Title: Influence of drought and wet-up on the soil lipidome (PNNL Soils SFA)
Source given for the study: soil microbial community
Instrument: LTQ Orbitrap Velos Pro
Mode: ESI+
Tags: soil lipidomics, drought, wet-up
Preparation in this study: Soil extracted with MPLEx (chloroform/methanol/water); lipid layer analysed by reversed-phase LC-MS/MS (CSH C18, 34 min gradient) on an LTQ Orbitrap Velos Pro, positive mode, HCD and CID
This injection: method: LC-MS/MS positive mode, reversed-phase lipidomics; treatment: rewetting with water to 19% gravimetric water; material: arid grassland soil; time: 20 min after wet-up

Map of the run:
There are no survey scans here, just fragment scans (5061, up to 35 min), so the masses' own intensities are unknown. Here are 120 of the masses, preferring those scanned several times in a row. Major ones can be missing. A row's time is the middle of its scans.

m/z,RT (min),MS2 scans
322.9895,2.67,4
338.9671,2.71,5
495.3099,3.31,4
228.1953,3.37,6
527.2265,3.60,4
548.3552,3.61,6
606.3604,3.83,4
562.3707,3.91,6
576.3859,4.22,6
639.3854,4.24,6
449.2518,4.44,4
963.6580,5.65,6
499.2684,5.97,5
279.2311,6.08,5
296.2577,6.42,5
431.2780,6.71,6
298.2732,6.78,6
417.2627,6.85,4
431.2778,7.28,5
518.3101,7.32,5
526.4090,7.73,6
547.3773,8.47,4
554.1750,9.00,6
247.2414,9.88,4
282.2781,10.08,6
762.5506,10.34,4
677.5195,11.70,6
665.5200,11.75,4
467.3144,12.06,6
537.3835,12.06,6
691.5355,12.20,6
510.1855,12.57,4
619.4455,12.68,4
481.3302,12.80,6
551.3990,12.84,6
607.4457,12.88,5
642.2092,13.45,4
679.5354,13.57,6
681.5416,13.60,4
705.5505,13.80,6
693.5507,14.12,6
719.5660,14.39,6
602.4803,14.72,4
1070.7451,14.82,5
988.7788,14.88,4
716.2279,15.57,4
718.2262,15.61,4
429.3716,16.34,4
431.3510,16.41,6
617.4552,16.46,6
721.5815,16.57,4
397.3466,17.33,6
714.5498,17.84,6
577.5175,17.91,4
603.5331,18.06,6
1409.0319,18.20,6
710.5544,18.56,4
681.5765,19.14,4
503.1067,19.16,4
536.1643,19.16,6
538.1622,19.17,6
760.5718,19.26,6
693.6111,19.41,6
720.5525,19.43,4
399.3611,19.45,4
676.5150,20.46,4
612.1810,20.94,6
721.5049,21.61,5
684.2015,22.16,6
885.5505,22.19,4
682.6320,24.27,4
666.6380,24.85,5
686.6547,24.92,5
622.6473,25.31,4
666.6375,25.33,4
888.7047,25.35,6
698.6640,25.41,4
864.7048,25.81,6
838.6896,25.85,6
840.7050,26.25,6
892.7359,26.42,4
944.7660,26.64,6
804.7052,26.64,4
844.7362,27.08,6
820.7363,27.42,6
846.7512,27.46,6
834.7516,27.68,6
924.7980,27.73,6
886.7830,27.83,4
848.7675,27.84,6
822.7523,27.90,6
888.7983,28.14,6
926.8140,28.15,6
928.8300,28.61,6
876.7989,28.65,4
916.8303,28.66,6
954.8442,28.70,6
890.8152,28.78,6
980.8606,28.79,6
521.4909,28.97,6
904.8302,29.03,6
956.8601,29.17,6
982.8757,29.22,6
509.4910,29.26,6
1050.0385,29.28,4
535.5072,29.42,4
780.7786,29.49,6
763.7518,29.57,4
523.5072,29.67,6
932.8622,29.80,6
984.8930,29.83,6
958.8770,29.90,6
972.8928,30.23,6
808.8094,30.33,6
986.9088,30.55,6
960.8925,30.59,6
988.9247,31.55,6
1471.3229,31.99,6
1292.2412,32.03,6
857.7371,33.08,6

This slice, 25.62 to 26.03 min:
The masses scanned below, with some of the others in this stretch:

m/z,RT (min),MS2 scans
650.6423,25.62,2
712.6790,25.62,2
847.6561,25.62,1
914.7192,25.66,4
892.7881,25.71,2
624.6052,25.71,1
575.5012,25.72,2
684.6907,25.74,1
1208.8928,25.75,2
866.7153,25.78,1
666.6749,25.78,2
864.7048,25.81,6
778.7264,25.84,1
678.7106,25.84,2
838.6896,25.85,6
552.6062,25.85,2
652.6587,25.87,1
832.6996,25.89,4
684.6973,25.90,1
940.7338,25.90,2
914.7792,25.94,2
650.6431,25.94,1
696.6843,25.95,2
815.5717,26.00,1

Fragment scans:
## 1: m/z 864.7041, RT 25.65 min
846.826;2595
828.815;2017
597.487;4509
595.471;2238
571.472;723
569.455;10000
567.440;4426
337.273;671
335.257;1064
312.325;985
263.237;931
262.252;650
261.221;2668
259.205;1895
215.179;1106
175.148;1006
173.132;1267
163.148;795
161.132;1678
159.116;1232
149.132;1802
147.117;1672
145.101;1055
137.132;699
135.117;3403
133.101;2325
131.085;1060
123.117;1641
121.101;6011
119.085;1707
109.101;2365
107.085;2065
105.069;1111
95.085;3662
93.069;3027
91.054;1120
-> Level 3: TG 52:8 | C55H90O6 | [M+NH4]+. Only the total of carbons and double bonds is known.
Assigned peaks:
91.054: C7H7+
93.069: C7H9+
95.085: C7H11+
105.069: C8H9+
107.085: C8H11+
109.101: C8H13+
119.085: C9H11+
121.101: C9H13+
123.117: C9H15+
131.085: C10H11+
133.101: C10H13+
135.117: C10H15+
137.132: C10H17+
145.101: C11H13+
147.117: C11H15+
149.132: C11H17+
159.116: C12H15+
161.132: C12H17+
163.148: C12H19+
173.132: C13H17+
175.148: C13H19+
215.179: C16H23+
259.205: C18H27O+
261.221: C18H29O+
262.252: C18H32N+
263.237: C18H31O+
312.325: C20H42NO+
335.257: C21H35O3+
337.273: C21H37O3+
567.440: C37H59O4+
569.455: C37H61O4+
571.472: C37H63O4+
595.471: C39H63O4+
597.487: C39H65O4+

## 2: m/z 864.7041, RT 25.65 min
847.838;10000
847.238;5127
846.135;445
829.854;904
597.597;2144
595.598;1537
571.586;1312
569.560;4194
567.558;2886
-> Tentative composition C55H94NO6+. Much of the strong signal is not assigned to this ion.

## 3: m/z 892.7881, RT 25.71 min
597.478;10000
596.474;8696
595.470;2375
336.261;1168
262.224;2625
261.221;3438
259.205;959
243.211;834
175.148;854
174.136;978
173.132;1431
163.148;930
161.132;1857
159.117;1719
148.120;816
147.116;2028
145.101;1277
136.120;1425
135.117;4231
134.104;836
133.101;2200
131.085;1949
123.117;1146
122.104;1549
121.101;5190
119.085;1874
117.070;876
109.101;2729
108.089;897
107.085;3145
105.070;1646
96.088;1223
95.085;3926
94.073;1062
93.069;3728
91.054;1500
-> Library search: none. No formula scored well. Small ions: 173.132 C13H17+, 163.148 C12H19+, 161.132 C12H17+, 159.117 C12H15+, 147.116 C11H15+, 145.101 C11H13+, 135.117 C10H15+, 133.101 C10H13+, 131.085 C10H11+, 123.117 C9H15+, 121.101 C9H13+, 119.085 C9H11+, 117.070 C9H9+, 109.101 C8H13+, 107.085 C8H11+, 105.070 C8H9+, 95.085 C7H11+, 93.069 C7H9+, 91.054 C7H7+. Commonly read as 91.054 (benzyl or tropylium), though other structures fit.

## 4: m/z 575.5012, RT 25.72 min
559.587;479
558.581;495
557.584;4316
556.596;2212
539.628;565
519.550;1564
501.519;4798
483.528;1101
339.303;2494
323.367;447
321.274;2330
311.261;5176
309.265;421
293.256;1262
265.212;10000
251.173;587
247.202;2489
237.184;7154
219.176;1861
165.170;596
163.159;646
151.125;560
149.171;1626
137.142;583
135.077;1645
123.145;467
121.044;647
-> Tentative composition C37H67O4+. A better scan would help confirm this.

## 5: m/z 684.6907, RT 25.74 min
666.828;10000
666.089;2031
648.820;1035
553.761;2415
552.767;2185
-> Likely inorganic or metal-containing ion. Estimated probability 0.65.

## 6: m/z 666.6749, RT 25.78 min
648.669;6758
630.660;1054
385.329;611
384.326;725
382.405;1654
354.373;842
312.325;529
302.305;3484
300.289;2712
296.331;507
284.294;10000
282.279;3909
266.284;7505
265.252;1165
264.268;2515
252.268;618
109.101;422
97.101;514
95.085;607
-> C43H88NO3+; most likely C43H87NO3 as [M+H]+. No structure assigned. Estimated probability 0.98. Class: Sphingolipids.
Assigned peaks:
95.085: C7H11+
97.101: C7H13+
109.101: C8H13+
252.268: C17H34N+
264.268: C18H34N+
265.252: C18H33O+
266.284: C18H36N+
282.279: C18H36NO+
284.294: C18H38NO+
296.331: C20H42N+
300.289: C18H38NO2+
302.305: C18H40NO2+
312.325: C20H42NO+
354.373: C23H48NO+
382.405: C25H52NO+

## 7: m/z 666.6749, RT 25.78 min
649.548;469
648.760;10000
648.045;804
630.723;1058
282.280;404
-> The ion is C43H88NO3+. A better scan would help confirm this. Much of the strong signal is not assigned to this ion.

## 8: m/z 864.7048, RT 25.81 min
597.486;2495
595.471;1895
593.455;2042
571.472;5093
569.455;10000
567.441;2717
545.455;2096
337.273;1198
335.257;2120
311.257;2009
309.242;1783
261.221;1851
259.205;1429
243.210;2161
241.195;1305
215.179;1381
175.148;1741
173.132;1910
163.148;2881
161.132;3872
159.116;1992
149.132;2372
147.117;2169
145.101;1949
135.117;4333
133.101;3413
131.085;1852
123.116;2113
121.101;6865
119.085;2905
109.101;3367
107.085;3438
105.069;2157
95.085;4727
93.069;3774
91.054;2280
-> Lipid: TG 52:8 (C55H90O6, [M+NH4]+). Sum composition; the individual chains are not resolved.
Assigned peaks:
91.054: C7H7+
93.069: C7H9+
95.085: C7H11+
105.069: C8H9+
107.085: C8H11+
109.101: C8H13+
119.085: C9H11+
121.101: C9H13+
123.116: C9H15+
131.085: C10H11+
133.101: C10H13+
135.117: C10H15+
145.101: C11H13+
147.117: C11H15+
149.132: C11H17+
159.116: C12H15+
161.132: C12H17+
163.148: C12H19+
173.132: C13H17+
175.148: C13H19+
215.179: C16H23+
241.195: C18H25+
243.210: C18H27+
259.205: C18H27O+
261.221: C18H29O+
309.242: C19H33O3+
311.257: C19H35O3+
335.257: C21H35O3+
337.273: C21H37O3+
545.455: C35H61O4+
567.441: C37H59O4+
569.455: C37H61O4+
571.472: C37H63O4+
593.455: C39H61O4+
595.471: C39H63O4+
597.486: C39H65O4+

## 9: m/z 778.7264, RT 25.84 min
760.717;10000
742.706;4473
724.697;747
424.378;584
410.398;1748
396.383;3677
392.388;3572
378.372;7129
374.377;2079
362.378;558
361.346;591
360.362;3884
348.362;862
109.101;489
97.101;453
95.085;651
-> A weak lead: Cer 49:2;O4, C49H95NO5, [M+H]+. Estimated probability 0.65.
Assigned peaks:
95.085: C7H11+
97.101: C7H13+
109.101: C8H13+
348.362: C24H46N+
360.362: C25H46N+
361.346: C25H45O+
362.378: C25H48N+
374.377: C26H48N+
378.372: C25H48NO+
392.388: C26H50NO+
396.383: C25H50NO2+
410.398: C26H52NO2+
424.378: C26H50NO3+
724.697: C49H90NO2+ (loss of 3 H2O)
742.706: C49H92NO3+ (loss of 2 H2O)
760.717: C49H94NO4+ (loss of H2O)

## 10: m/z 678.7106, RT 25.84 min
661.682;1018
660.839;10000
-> Tentative composition C45H92NO2+. A better scan would help confirm this.

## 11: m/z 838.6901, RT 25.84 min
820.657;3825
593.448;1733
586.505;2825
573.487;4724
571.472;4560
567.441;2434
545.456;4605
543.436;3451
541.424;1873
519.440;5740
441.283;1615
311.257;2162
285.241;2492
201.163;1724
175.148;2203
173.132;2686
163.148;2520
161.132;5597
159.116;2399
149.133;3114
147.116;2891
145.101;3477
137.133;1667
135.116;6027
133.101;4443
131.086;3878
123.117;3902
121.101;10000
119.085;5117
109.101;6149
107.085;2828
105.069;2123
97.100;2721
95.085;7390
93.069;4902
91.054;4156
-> The ion is C53H92NO6+. Estimated probability 1.00. Class: Glycerolipids.
Assigned peaks:
91.054: C7H7+
93.069: C7H9+
95.085: C7H11+
97.100: C7H13+
105.069: C8H9+
107.085: C8H11+
109.101: C8H13+
119.085: C9H11+
121.101: C9H13+
123.117: C9H15+
131.086: C10H11+
133.101: C10H13+
135.116: C10H15+
137.133: C10H17+
145.101: C11H13+
147.116: C11H15+
149.133: C11H17+
159.116: C12H15+
161.132: C12H17+
163.148: C12H19+
173.132: C13H17+
175.148: C13H19+
201.163: C15H21+
285.241: C17H33O3+
311.257: C19H35O3+
519.440: C33H59O4+
541.424: C35H57O4+
545.456: C35H61O4+
567.441: C37H59O4+
571.472: C37H63O4+
573.487: C37H65O4+
586.505: C34H68NO6+
820.657: C53H88O6+•

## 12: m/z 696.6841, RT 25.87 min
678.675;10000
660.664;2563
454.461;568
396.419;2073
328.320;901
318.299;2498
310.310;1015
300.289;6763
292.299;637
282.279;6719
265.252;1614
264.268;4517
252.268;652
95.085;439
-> A weak lead: Cer 44:0;O3, C44H89NO4, [M+H]+. Estimated probability 0.66.
Assigned peaks:
95.085: C7H11+
252.268: C17H34N+
264.268: C18H34N+
265.252: C18H33O+
282.279: C18H36NO+
292.299: C20H38N+
300.289: C18H38NO2+
310.310: C20H40NO+
318.299: C18H40NO3+
328.320: C20H42NO2+
396.419: C26H54NO+
454.461: C29H60NO2+
660.664: C44H86NO2+ (loss of 2 H2O)
678.675: C44H88NO3+ (loss of H2O)

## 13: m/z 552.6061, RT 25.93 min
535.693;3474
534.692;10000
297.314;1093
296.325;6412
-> Tentative composition C37H78NO+.

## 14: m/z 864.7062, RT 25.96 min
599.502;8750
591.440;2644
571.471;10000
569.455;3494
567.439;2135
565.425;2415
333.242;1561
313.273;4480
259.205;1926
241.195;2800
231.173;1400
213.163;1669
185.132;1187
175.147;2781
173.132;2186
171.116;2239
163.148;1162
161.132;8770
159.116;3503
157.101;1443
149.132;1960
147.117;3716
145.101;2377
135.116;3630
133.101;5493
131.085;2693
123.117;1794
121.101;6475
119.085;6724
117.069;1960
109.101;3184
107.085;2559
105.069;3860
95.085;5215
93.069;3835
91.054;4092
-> triacylglycerol; TG 52:8; C55H90O6; [M+NH4]+. Sum composition; the individual chains are not resolved.
Assigned peaks:
91.054: C7H7+
93.069: C7H9+
95.085: C7H11+
105.069: C8H9+
107.085: C8H11+
109.101: C8H13+
117.069: C9H9+
119.085: C9H11+
121.101: C9H13+
123.117: C9H15+
131.085: C10H11+
133.101: C10H13+
135.116: C10H15+
145.101: C11H13+
147.117: C11H15+
149.132: C11H17+
157.101: C12H13+
159.116: C12H15+
161.132: C12H17+
163.148: C12H19+
171.116: C13H15+
173.132: C13H17+
175.147: C13H19+
185.132: C14H17+
213.163: C16H21+
231.173: C16H23O+
241.195: C18H25+
259.205: C18H27O+
313.273: C19H37O3+
333.242: C21H33O3+
565.425: C37H57O4+
567.439: C37H59O4+
569.455: C37H61O4+
571.471: C37H63O4+
591.440: C39H59O4+
599.502: C39H67O4+

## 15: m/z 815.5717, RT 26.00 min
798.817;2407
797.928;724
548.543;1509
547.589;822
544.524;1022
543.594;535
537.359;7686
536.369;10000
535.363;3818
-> Tentative composition C53H73N4O3+. The selected precursor is its M+2 isotope peak. Estimated probability 0.67.

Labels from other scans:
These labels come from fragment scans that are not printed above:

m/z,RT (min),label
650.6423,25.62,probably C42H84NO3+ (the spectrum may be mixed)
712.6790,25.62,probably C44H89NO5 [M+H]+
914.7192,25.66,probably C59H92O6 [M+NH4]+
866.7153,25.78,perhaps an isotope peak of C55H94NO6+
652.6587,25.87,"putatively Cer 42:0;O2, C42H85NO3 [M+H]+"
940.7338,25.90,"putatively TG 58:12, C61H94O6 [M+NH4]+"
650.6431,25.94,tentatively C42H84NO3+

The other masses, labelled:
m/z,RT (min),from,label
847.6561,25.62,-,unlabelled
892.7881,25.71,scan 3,unlabelled
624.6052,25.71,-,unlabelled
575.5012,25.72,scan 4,tentatively C37H67O4+
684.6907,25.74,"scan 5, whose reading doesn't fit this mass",unlabelled
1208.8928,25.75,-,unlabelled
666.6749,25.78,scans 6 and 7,probably C43H87NO3 [M+H]+
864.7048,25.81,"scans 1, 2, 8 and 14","TG 52:8, C55H90O6 [M+NH4]+"
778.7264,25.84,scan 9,"tentatively Cer 49:2;O4, C49H95NO5 [M+H]+"
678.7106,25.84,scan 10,tentatively C45H92NO2+
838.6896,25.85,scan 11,C53H92NO6+
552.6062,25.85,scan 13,tentatively C37H78NO+
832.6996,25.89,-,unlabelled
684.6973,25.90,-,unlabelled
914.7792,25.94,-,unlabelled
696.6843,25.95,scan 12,"tentatively Cer 44:0;O3, C44H89NO4 [M+H]+"
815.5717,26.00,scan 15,perhaps an isotope peak of C53H73N4O3+